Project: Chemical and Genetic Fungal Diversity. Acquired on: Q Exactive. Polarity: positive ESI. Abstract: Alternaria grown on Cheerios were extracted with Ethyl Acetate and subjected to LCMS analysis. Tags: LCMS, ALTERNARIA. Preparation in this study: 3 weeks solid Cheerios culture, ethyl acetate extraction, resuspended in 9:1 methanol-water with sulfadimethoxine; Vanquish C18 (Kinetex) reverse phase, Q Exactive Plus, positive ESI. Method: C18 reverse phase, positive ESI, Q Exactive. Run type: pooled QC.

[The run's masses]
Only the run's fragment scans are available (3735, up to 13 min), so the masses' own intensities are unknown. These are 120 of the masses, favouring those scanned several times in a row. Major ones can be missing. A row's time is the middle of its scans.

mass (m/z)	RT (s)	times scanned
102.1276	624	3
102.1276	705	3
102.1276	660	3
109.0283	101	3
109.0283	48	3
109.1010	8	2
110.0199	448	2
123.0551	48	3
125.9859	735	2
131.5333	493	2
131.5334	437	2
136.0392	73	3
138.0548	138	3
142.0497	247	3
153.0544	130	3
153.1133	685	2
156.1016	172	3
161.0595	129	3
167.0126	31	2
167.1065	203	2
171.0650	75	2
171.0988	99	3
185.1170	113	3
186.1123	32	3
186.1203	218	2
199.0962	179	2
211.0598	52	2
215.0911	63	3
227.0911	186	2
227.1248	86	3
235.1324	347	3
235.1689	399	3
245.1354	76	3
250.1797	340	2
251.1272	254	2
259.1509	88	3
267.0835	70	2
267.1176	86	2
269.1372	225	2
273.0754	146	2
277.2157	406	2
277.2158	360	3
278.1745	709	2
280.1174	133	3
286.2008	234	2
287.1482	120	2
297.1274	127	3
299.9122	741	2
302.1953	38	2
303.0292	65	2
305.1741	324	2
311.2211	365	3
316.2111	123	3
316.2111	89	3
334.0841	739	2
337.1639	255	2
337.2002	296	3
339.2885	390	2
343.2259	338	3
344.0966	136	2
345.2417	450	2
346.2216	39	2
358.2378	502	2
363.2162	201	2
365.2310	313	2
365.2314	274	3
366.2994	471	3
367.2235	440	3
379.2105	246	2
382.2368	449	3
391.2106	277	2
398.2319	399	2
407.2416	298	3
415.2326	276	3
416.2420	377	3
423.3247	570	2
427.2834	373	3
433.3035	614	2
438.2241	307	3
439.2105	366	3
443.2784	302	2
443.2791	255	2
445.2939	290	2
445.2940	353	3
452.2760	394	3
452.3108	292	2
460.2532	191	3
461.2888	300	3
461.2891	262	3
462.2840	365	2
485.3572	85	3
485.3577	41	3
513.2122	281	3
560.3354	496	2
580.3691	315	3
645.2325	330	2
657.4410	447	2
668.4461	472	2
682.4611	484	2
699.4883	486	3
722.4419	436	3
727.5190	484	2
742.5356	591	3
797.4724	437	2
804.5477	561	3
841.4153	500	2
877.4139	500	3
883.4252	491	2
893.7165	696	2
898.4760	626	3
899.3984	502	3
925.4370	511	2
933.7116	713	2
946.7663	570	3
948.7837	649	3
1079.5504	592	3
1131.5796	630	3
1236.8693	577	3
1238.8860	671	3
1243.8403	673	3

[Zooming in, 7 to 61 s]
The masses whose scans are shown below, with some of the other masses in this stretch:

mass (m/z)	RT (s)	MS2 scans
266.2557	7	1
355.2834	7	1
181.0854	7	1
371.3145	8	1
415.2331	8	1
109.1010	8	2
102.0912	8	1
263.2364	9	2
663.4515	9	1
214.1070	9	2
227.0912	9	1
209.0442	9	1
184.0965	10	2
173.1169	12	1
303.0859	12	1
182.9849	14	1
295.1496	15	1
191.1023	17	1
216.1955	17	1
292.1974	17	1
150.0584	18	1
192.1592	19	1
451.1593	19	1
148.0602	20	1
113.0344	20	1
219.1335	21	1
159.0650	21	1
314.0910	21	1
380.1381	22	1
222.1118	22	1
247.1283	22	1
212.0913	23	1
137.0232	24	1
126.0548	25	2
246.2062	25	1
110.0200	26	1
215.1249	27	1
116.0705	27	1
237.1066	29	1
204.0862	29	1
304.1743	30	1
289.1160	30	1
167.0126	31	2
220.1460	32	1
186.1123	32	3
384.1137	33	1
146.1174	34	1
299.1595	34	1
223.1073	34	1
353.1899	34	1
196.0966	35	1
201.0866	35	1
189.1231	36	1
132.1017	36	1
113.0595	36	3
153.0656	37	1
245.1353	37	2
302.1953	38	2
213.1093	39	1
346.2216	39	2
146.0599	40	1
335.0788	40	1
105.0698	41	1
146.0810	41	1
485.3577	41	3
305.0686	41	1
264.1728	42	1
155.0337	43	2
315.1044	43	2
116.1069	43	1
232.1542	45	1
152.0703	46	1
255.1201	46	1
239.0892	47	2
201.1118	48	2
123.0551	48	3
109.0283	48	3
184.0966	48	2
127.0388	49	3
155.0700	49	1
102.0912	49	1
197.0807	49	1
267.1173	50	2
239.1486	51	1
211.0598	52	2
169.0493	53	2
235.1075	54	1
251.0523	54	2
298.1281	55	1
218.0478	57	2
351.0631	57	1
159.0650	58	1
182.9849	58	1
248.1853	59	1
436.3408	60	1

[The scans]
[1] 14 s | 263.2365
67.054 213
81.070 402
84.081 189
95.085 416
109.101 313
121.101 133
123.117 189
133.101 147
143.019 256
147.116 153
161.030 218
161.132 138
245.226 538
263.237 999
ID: Losses from the precursor: H2O to 245.226. Low-mass fragments fit 161.132 C12H17+, 147.116 C11H15+, 133.101 C10H13+, 123.117 C9H15+, 121.101 C9H13+, 109.101 C8H13+, 95.085 C7H11+, 81.070 C6H9+, 67.054 C5H7+.

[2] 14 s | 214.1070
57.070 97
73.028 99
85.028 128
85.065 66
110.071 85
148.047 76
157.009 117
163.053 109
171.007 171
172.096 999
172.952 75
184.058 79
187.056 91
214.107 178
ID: Composition C10H16NO4+; not identified further. A better scan would help confirm this.
Fragment ions: 57.070 C4H9+; 73.028 C3H5O2+; 85.028 C4H5O2+; 85.065 C5H9O+; 172.096 C8H14NO3+ (loss of C2H2O); 214.107 C10H16NO4+ (precursor)

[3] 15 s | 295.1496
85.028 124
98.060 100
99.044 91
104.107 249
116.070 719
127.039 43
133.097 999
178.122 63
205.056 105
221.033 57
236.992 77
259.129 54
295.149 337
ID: Ion C11H23N2O7+, likely [M+H]+ of C11H22N2O7; structure open.
Fragment ions: 85.028 C4H5O2+; 98.060 C5H8NO+; 99.044 C5H7O2+; 104.107 C5H14NO+; 116.070 C5H10NO2+; 127.039 C6H7O3+; 133.097 C5H13N2O2+; 259.129 C11H19N2O5+ (loss of 2 H2O); 295.149 C11H23N2O7+ (precursor)

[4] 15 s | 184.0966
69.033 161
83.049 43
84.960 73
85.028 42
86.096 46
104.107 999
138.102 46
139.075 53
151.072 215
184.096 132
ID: Ion formula probably C9H14NO3+.

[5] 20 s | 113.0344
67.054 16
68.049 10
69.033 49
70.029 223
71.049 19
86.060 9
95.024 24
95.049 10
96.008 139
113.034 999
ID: C4H4N2O2, seen as [M+H]+. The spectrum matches Uracil, O=c1cc[nH]c(=O)[nH]1 (MSI level 2). Compound class: Organoheterocyclic compounds / Diazines.
Fragment ions: 70.029 C3H4NO+ (loss of HNCO); 95.024 C4H3N2O+ (loss of H2O); 96.008 C4H2NO2+ (loss of NH3); 113.034 C4H5N2O2+ (precursor)

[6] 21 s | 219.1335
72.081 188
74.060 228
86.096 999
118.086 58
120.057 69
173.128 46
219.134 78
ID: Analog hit: gamma-Glutamyl-2-aminobutyric acid | CCC(NC(=O)CCC(N)C(=O)O)C(=O)O | [M+H]+ | delta -13.9793 | +H2 -O. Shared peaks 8, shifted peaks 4. That gives C9H18N2O4 ([M+H]+). Likely change: a carbonyl reduced to CH2. Treat the relationship as a lead only.
Fragment ions: 72.081 C4H10N+; 74.060 C3H8NO+; 86.096 C5H12N+; 118.086 C5H12NO2+; 173.128 C8H17N2O2+ (loss of CH2O2); 219.134 C9H19N2O4+ (precursor)

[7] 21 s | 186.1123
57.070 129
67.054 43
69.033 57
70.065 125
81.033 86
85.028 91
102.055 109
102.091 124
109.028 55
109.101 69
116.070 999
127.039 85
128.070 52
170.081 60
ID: Composition C9H16NO3+; not identified further.
Fragment ions: 57.070 C4H9+; 67.054 C5H7+; 69.033 C4H5O+; 70.065 C4H8N+; 81.033 C5H5O+; 85.028 C4H5O2+; 102.055 C4H8NO2+ (loss of C5H8O); 102.091 C5H12NO+ (loss of C4H4O2); 109.028 C6H5O2+; 109.101 C8H13+ (loss of CH3NO3); 116.070 C5H10NO2+ (loss of C4H6O); 127.039 C6H7O3+ (loss of C3H9N); 128.070 C6H10NO2+ (loss of C3H6O); 170.081 C8H12NO3+ (loss of CH4)

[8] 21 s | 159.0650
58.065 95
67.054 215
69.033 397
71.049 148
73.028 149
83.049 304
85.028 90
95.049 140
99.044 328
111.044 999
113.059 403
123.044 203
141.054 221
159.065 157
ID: Composition C7H11O4+; not identified further.
Fragment ions: 67.054 C5H7+ (loss of C2H4O4); 69.033 C4H5O+ (loss of C3H6O3); 71.049 C4H7O+ (loss of C3H4O3); 73.028 C3H5O2+ (loss of C4H6O2); 83.049 C5H7O+ (loss of C2H4O3); 85.028 C4H5O2+ (loss of C3H6O2); 95.049 C6H7O+ (loss of CH2O2 + H2O); 99.044 C5H7O2+ (loss of C2H4O2); 111.044 C6H7O2+ (loss of CH4O2); 113.059 C6H9O2+ (loss of CH2O2); 123.044 C7H7O2+ (loss of 2 H2O); 141.054 C7H9O3+ (loss of H2O); 159.065 C7H11O4+ (precursor)

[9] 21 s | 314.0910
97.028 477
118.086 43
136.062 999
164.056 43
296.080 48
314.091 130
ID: [M+H]+ of 5'-Deoxy-5'-(methylsulfinyl)adenosine (C11H15N5O4S); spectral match. CS(=O)CC1OC(n2cnc3c(N)ncnc32)C(O)C1O. Class: Nucleosides, nucleotides, and analogues / 5'-deoxyribonucleosides.
Fragment ions: 97.028 C5H5O2+; 136.062 C5H6N5+ protonated adenine; 164.056 C6H6N5O+; 314.091 C11H16N5O4S+ (precursor)

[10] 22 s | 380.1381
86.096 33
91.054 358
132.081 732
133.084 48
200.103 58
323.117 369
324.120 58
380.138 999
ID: Formula C24H17N3O2, ion [M+H]+. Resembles Benzomalvin B (CN1C(=O)c2ccccc2-n2c(nc3ccccc3c2=O)C1=Cc1ccccc1) but not peak for peak; possibly an isomer. Compound class: Organoheterocyclic compounds > Pyrimidodiazepines.
Fragment ions: 91.054 C7H7+; 132.081 C9H10N+; 323.117 C22H15N2O+ (loss of C2H3NO); 380.138 C24H18N3O2+ (precursor)

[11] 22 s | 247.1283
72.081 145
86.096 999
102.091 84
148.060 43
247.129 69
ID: Level 3: related to the [M+H]+ ion of Leu-Glu, CC(C)CC(N)C(=O)NC(CCC(=O)O)C(=O)O, with -CH2 (-14.0157 Da). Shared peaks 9, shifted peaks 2. Likely C10H18N2O5, observed as [M+H]+. Suggests one CH2 fewer (demethylated form or lower homolog). Treat the relationship as a lead only.
Fragment ions: 72.081 C4H10N+; 86.096 C5H12N+; 148.060 C5H10NO4+ (loss of C5H9NO); 247.129 C10H19N2O5+ (precursor)

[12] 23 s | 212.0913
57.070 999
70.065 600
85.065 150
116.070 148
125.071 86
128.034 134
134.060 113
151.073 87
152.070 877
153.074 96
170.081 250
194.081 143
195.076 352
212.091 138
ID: Composition C10H14NO4+; not identified further.
Fragment ions: 57.070 C4H9+; 70.065 C4H8N+; 85.065 C5H9O+; 116.070 C5H10NO2+ (loss of C5H4O2); 128.034 C5H6NO3+ (loss of C5H8O); 134.060 C8H8NO+ (loss of C2H6O3); 152.070 C8H10NO2+ (loss of C2H4O2); 170.081 C8H12NO3+ (loss of C2H2O); 194.081 C10H12NO3+ (loss of H2O); 212.091 C10H14NO4+ (precursor)

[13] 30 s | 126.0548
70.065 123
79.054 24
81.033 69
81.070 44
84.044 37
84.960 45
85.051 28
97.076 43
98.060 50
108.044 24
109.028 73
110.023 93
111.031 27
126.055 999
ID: Composition C6H8NO2+; not identified further.
Fragment ions: 70.065 C4H8N+ (loss of C2O2); 81.033 C5H5O+ (loss of CH3NO); 84.044 C4H6NO+ (loss of C2H2O); 98.060 C5H8NO+ (loss of CO); 108.044 C6H6NO+ (loss of H2O); 109.028 C6H5O2+ (loss of NH3); 110.023 C5H4NO2+ (loss of CH4); 111.031 C5H5NO2+•; 126.055 C6H8NO2+ (precursor)

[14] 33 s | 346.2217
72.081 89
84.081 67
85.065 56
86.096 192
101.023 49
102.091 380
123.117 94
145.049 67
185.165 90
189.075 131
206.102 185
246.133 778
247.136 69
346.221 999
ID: Ion C17H32NO6+, likely [M+H]+ of C17H31NO6; structure open.
Possible structures for C17H31NO6 [M+H]+ (probability): 0.16 CC1(C)CC(O)CC(C)(C)N1CCOC(=O)CCC(=O)OCCO (in silico); 0.03 COC(=O)CC(OCCN1C(C)(C)CC(O)CC1(C)C)C(=O)OC; 0.81 something else
Fragment ions: 72.081 C4H10N+; 84.081 C5H10N+; 85.065 C5H9O+; 86.096 C5H12N+; 101.023 C4H5O3+; 102.091 C5H12NO+; 123.117 C9H15+; 145.049 C6H9O4+; 189.075 C8H13O5+; 206.102 C8H16NO5+; 246.133 C11H20NO5+; 346.221 C17H32NO6+ (precursor)

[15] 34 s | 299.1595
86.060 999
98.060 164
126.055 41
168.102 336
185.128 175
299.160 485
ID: Ion formula probably C14H23N2O5+.
Fragment ions: 86.060 C4H8NO+; 98.060 C5H8NO+; 126.055 C6H8NO2+; 168.102 C9H14NO2+; 185.128 C9H17N2O2+; 299.160 C14H23N2O5+ (precursor)

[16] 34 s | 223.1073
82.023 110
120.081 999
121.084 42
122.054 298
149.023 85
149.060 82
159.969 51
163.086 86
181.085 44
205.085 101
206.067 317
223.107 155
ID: Ion C11H15N2O3+, likely [M+H]+ of C11H14N2O3; structure open.
Fragment ions: 120.081 C8H10N+; 149.023 C8H5O3+ (loss of C3H10N2); 149.060 C9H9O2+ (loss of C2H6N2O); 163.086 C9H11N2O+ (loss of C2H4O2); 181.085 C10H13O3+ (loss of CH2N2); 223.107 C11H15N2O3+ (precursor)

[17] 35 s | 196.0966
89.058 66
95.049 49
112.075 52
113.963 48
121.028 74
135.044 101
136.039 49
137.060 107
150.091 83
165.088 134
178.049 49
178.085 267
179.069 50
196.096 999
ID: Composition C10H14NO3+; not identified further.
Possible structures for C10H13NO3 [M+H]+ (probability): 0.26 Metyrosine, CC(N)(Cc1ccc(O)cc1)C(=O)O; 0.05 C=CC1CCN(C=C(C)C(=O)O)C1=O; 0.04 C=CN1CCC(C=C(C)C(=O)O)C1=O; 0.65 something else
Fragment ions: 95.049 C6H7O+; 112.075 C6H10NO+ (loss of C4H4O2); 121.028 C7H5O2+ (loss of C3H9NO); 135.044 C8H7O2+ (loss of C2H7NO); 136.039 C7H6NO2+ (loss of C3H8O); 137.060 C8H9O2+ (loss of C2H5NO); 150.091 C9H12NO+ (loss of CH2O2); 178.085 C10H12NO2+ (loss of H2O); 179.069 C10H11O3+ (loss of NH3); 196.096 C10H14NO3+ (precursor)

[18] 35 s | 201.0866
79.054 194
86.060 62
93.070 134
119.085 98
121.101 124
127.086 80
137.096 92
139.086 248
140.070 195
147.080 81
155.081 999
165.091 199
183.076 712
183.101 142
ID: Ion C8H13N2O4+, likely [M+H]+ of C8H12N2O4; structure open.
Fragment ions: 79.054 C6H7+; 86.060 C4H8NO+; 93.070 C7H9+; 127.086 C6H11N2O+ (loss of C2H2O3); 139.086 C7H11N2O+ (loss of CH2O3); 140.070 C7H10NO2+ (loss of CH3NO2); 155.081 C7H11N2O2+ (loss of CH2O2); 183.076 C8H11N2O3+ (loss of H2O)

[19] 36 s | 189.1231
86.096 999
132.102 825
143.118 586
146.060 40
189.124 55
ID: Ion C8H17N2O3+, likely [M+H]+ of C8H16N2O3; structure open. Class: Carboxylic acids and derivatives.
Possible structures for C8H16N2O3 [M+H]+ (probability): 0.15 Gly-Ile, CCC(C)C(NC(=O)CN)C(=O)O; 0.12 Gly-Leu, CC(C)CC(NC(=O)CN)C(=O)O; 0.73 something else
Fragment ions: 86.096 C5H12N+; 132.102 C6H14NO2+ (loss of C2H3NO); 143.118 C7H15N2O+ (loss of CH2O2); 189.124 C8H17N2O3+ (precursor)

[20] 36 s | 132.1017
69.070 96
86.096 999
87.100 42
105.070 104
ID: Composition C6H14NO2+; not identified further. Class: Carboxylic acids and derivatives.
Fragment ions: 69.070 C5H9+ (loss of CH5NO2); 86.096 C5H12N+ (loss of CH2O2)

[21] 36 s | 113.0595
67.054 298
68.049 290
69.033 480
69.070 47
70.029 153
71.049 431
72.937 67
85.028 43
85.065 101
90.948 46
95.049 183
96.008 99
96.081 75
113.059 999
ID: Composition C6H9O2+; not identified further. May be an in-source fragment.
Fragment ions: 67.054 C5H7+ (loss of CH2O2); 69.033 C4H5O+ (loss of C2H4O); 69.070 C5H9+ (loss of CO2); 71.049 C4H7O+ (loss of C2H2O); 85.028 C4H5O2+ (loss of C2H4); 85.065 C5H9O+ (loss of CO); 95.049 C6H7O+ (loss of H2O); 113.059 C6H9O2+ (precursor)

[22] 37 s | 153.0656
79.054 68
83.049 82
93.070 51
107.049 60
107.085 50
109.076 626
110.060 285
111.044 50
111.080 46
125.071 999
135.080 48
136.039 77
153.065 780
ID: Ion C7H9N2O2+, likely [M+H]+ of C7H8N2O2; structure open.
Fragment ions: 79.054 C6H7+ (loss of CH2N2O2); 83.049 C5H7O+ (loss of C2H2N2O); 109.076 C6H9N2+ (loss of CO2); 110.060 C6H8NO+ (loss of HNCO); 111.044 C6H7O2+ (loss of CH2N2); 125.071 C6H9N2O+ (loss of CO); 136.039 C7H6NO2+ (loss of NH3); 153.065 C7H9N2O2+ (precursor)

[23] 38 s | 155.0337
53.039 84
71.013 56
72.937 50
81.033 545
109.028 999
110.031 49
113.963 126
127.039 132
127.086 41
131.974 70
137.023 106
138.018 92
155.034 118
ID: Ion C7H7O4+, likely [M+H]+ of C7H6O4; structure open.
Fragment ions: 53.039 C4H5+; 71.013 C3H3O2+ (loss of C4H4O2); 81.033 C5H5O+ (loss of C2H2O3); 109.028 C6H5O2+ (loss of CH2O2); 127.039 C6H7O3+ (loss of CO); 137.023 C7H5O3+ (loss of H2O); 155.034 C7H7O4+ (precursor)

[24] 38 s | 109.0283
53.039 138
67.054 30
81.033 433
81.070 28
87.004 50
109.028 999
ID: Composition C6H5O2+; not identified further.
Possible structures (probability): 0.27 1,4-benzoquinone, O=C1C=CC(=O)C=C1 as [M+H]+; 0.10 5-Hydroxymethyl-2-furancarboxaldehyde, O=Cc1ccc(CO)o1 as [M+H-H2O]+; 0.06 1,2-Benzoquinone, O=C1C=CC=CC1=O as [M+H]+; 0.57 something else
Fragment ions: 53.039 C4H5+ (loss of C2O2); 81.033 C5H5O+ (loss of CO); 109.028 C6H5O2+ (precursor)

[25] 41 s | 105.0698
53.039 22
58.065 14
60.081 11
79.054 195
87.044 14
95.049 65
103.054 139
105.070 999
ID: Composition C8H9+; not identified further.
Fragment ions: 53.039 C4H5+ (loss of C4H4); 79.054 C6H7+ (loss of C2H2); 105.070 C8H9+ (precursor)

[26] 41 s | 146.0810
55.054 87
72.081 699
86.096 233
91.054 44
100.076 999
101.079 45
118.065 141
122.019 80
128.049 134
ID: Level 3: related to the [M+H]+ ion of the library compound, CCCC(NC(C)=O)C(=O)O, with -CH2 (-14.0157 Da). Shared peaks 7, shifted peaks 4. Formula C6H11NO3, [M+H]+. The link is tentative.
Fragment ions: 55.054 C4H7+ (loss of C2H5NO3); 72.081 C4H10N+ (loss of C2H2O3); 100.076 C5H10NO+ (loss of CH2O2)

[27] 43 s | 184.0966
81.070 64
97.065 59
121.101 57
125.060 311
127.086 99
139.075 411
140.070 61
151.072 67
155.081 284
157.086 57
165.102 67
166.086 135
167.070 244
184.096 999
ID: Composition C9H14NO3+; not identified further.
Fragment ions: 81.070 C6H9+; 97.065 C6H9O+ (loss of C3H5NO2); 125.060 C7H9O2+ (loss of C2H5NO); 139.075 C8H11O2+ (loss of CH3NO); 140.070 C7H10NO2+ (loss of C2H4O); 166.086 C9H12NO2+ (loss of H2O); 167.070 C9H11O3+ (loss of NH3); 184.096 C9H14NO3+ (precursor)

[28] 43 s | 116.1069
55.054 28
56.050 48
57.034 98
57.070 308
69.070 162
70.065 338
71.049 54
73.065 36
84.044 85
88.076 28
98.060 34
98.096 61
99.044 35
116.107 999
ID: Composition C6H14NO+; not identified further.
Fragment ions: 55.054 C4H7+ (loss of C2H7NO); 56.050 C3H6N+ (loss of C3H8O); 57.034 C3H5O+ (loss of C3H9N); 57.070 C4H9+ (loss of C2H5NO); 69.070 C5H9+ (loss of CH5NO); 70.065 C4H8N+ (loss of C2H6O); 71.049 C4H7O+ (loss of C2H7N); 73.065 C4H9O+ (loss of C2H5N); 88.076 C4H10NO+ (loss of C2H4); 98.096 C6H12N+ (loss of H2O); 116.107 C6H14NO+ (precursor)

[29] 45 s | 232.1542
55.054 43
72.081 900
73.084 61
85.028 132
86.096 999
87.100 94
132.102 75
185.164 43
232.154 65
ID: Composition C11H22NO4+; not identified further. Class: Carboxylic acids and derivatives.
Fragment ions: 55.054 C4H7+; 72.081 C4H10N+; 85.028 C4H5O2+; 86.096 C5H12N+; 132.102 C6H14NO2+; 232.154 C11H22NO4+ (precursor)

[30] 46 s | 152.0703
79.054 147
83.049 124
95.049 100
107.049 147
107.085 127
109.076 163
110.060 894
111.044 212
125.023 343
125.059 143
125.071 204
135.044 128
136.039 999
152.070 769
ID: Composition C8H10NO2+; not identified further.
Possible structures for C8H9NO2 [M+H]+ (probability): 0.19 Acetaminophen, CC(=O)Nc1ccc(O)cc1; 0.05 1-(4-amino-2-hydroxyphenyl)ethanone, CC(=O)c1ccc(N)cc1O; 0.04 3-Acetamidophenol, CC(=O)Nc1cccc(O)c1; 0.72 something else
Fragment ions: 79.054 C6H7+ (loss of C2H3NO2); 83.049 C5H7O+ (loss of C3H3NO); 95.049 C6H7O+ (loss of C2H3NO); 107.049 C7H7O+ (loss of CH3NO); 110.060 C6H8NO+ (loss of C2H2O); 111.044 C6H7O2+ (loss of C2H3N); 125.059 C7H9O2+ (loss of HCN); 135.044 C8H7O2+ (loss of NH3); 136.039 C7H6NO2+ (loss of CH4); 152.070 C8H10NO2+ (precursor)

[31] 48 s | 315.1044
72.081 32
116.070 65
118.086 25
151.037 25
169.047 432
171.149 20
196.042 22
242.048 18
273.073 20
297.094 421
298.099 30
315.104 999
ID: Composition C12H20NaO8+; not identified further.
Fragment ions: 151.037 C6H8NaO3+; 169.047 C6H10NaO4+; 297.094 C12H18NaO7+ (loss of H2O); 315.104 C12H20NaO8+ (precursor)

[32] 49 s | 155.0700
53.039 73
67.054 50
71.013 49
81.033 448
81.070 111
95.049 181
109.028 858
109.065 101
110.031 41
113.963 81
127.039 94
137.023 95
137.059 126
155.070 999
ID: Composition C8H11O3+; not identified further.
Fragment ions: 53.039 C4H5+; 67.054 C5H7+ (loss of C3H4O3); 71.013 C3H3O2+ (loss of C5H8O); 81.033 C5H5O+ (loss of C3H6O2); 81.070 C6H9+ (loss of C2H2O3); 95.049 C6H7O+ (loss of C2H4O2); 109.028 C6H5O2+ (loss of C2H6O); 109.065 C7H9O+ (loss of CH2O2); 127.039 C6H7O3+ (loss of C2H4); 137.059 C8H9O2+ (loss of H2O); 155.070 C8H11O3+ (precursor)

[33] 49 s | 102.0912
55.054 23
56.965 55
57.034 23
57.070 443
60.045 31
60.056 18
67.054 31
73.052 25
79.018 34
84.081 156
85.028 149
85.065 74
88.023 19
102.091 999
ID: Composition C5H12NO+; not identified further.
Fragment ions: 55.054 C4H7+ (loss of CH5NO); 57.034 C3H5O+ (loss of C2H7N); 57.070 C4H9+ (loss of CH3NO); 60.045 C2H6NO+ (loss of C3H6); 67.054 C5H7+ (loss of H2O + NH3); 84.081 C5H10N+ (loss of H2O); 85.065 C5H9O+ (loss of NH3); 102.091 C5H12NO+ (precursor)

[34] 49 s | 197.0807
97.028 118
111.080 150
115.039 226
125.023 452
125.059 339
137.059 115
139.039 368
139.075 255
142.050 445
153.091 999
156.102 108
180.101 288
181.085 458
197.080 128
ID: Composition C10H13O4+; not identified further.
Fragment ions: 97.028 C5H5O2+; 111.080 C7H11O+ (loss of C3H2O3); 115.039 C5H7O3+ (loss of C5H6O); 125.023 C6H5O3+ (loss of C4H8O); 125.059 C7H9O2+ (loss of C3H4O2); 137.059 C8H9O2+ (loss of C2H4O2); 139.039 C7H7O3+ (loss of C3H6O); 139.075 C8H11O2+ (loss of C2H2O2); 153.091 C9H13O2+ (loss of CO2); 197.080 C10H13O4+ (precursor)

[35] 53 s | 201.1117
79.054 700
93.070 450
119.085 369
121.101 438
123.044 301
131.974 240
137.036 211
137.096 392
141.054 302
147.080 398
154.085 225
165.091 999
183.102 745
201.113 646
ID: Composition C10H17O4+; not identified further.
Fragment ions: 79.054 C6H7+; 93.070 C7H9+; 119.085 C9H11+; 121.101 C9H13+ (loss of CH4O4); 123.044 C7H7O2+; 137.096 C9H13O+ (loss of CH2O2 + H2O); 141.054 C7H9O3+ (loss of C3H8O); 147.080 C10H11O+ (loss of 3 H2O); 165.091 C10H13O2+ (loss of 2 H2O); 183.102 C10H15O3+ (loss of H2O); 201.113 C10H17O4+ (precursor)

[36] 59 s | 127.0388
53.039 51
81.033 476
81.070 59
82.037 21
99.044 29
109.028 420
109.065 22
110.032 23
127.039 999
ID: Composition C6H7O3+; not identified further.
Fragment ions: 53.039 C4H5+ (loss of C2H2O3); 81.033 C5H5O+ (loss of CH2O2); 99.044 C5H7O2+ (loss of CO); 109.028 C6H5O2+ (loss of H2O); 127.039 C6H7O3+ (precursor)

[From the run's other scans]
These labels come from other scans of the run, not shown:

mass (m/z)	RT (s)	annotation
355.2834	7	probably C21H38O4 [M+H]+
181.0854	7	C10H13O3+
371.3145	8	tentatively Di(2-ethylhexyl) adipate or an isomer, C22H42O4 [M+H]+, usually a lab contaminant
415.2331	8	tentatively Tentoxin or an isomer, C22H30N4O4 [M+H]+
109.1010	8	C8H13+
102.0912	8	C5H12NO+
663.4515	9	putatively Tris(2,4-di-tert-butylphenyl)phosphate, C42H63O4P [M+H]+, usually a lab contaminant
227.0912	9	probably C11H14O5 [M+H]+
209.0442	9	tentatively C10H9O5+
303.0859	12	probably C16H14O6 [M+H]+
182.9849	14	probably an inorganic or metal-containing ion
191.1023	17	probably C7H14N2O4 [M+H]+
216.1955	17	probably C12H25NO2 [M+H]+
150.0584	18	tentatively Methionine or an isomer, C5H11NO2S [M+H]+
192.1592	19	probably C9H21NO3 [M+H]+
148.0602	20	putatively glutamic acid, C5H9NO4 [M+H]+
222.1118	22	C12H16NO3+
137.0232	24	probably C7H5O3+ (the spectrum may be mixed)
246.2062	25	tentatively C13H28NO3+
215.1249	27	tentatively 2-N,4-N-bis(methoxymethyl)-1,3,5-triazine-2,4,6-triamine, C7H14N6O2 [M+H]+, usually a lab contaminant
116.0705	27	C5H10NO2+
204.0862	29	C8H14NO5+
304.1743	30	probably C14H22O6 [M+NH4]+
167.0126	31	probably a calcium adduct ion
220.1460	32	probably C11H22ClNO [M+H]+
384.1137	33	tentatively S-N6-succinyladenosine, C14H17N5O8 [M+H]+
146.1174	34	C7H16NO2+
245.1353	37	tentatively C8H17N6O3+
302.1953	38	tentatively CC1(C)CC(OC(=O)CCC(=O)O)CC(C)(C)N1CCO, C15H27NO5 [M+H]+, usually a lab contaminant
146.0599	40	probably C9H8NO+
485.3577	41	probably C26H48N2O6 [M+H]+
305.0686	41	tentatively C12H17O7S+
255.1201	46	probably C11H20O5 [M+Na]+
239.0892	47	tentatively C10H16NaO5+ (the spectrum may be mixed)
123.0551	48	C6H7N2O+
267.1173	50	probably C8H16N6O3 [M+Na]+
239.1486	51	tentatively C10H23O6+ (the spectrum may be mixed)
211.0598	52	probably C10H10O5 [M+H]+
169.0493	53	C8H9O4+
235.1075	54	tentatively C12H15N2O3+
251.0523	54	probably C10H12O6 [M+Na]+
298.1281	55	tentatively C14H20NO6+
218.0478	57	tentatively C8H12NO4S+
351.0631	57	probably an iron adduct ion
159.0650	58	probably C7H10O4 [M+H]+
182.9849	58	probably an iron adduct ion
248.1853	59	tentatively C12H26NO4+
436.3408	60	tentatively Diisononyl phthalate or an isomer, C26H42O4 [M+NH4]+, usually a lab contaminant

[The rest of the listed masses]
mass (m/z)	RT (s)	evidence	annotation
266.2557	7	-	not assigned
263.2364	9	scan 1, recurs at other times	not assigned (perhaps background, or a peak's tail)
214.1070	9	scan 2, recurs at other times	probably C10H16NO4+ (perhaps background, or a peak's tail)
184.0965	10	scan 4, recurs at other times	tentatively C9H14NO3+ (perhaps background, or a peak's tail)
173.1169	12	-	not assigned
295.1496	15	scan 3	probably C11H22N2O7 [M+H]+
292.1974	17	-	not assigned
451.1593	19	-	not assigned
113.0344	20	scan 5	putatively Uracil, C4H4N2O2 [M+H]+
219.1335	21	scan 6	probably C9H18N2O4 [M+H]+
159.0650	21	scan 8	C7H11O4+
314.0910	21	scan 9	putatively 5'-Deoxy-5'-(methylsulfinyl)adenosine, C11H15N5O4S [M+H]+
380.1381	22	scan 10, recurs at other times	tentatively Benzomalvin B or an isomer, C24H17N3O2 [M+H]+ (perhaps background, or a peak's tail)
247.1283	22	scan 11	probably C10H18N2O5 [M+H]+
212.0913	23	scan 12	C10H14NO4+
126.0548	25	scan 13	C6H8NO2+
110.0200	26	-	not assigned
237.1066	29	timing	probably [M+Na]+ of the molecule that gives 215.1249 (C7H14N6O2), usually a lab contaminant
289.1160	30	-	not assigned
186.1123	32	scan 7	C9H16NO3+
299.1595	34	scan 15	tentatively C14H23N2O5+
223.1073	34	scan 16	probably C11H14N2O3 [M+H]+
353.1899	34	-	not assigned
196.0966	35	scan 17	C10H14NO3+
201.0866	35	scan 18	probably C8H12N2O4 [M+H]+
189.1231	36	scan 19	probably C8H16N2O3 [M+H]+
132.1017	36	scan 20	C6H14NO2+
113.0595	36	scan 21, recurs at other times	C6H9O2+ (perhaps background, or a peak's tail)
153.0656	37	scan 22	probably C7H8N2O2 [M+H]+
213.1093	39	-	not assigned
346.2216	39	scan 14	probably C17H31NO6 [M+H]+
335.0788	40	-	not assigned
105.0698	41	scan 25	C8H9+
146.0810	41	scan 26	probably C6H11NO3 [M+H]+
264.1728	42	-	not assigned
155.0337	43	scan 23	probably C7H6O4 [M+H]+
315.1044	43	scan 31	C12H20NaO8+
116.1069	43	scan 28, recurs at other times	C6H14NO+ (perhaps background, or a peak's tail)
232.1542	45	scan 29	C11H22NO4+
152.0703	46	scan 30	C8H10NO2+
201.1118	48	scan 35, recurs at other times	C10H17O4+ (perhaps background, or a peak's tail)
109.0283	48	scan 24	C6H5O2+
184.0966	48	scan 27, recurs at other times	C9H14NO3+ (perhaps background, or a peak's tail)
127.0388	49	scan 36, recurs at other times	C6H7O3+ (perhaps background, or a peak's tail)
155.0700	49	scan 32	C8H11O3+
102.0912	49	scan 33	C5H12NO+
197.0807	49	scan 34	C10H13O4+

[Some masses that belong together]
- At 27 s, 2 masses probably come from one molecule, tentatively 2-N,4-N-bis(methoxymethyl)-1,3,5-triazine-2,4,6-triamine (C7H14N6O2), usually a lab contaminant: 215.1249 [M+H]+ and 237.1066 [M+Na]+.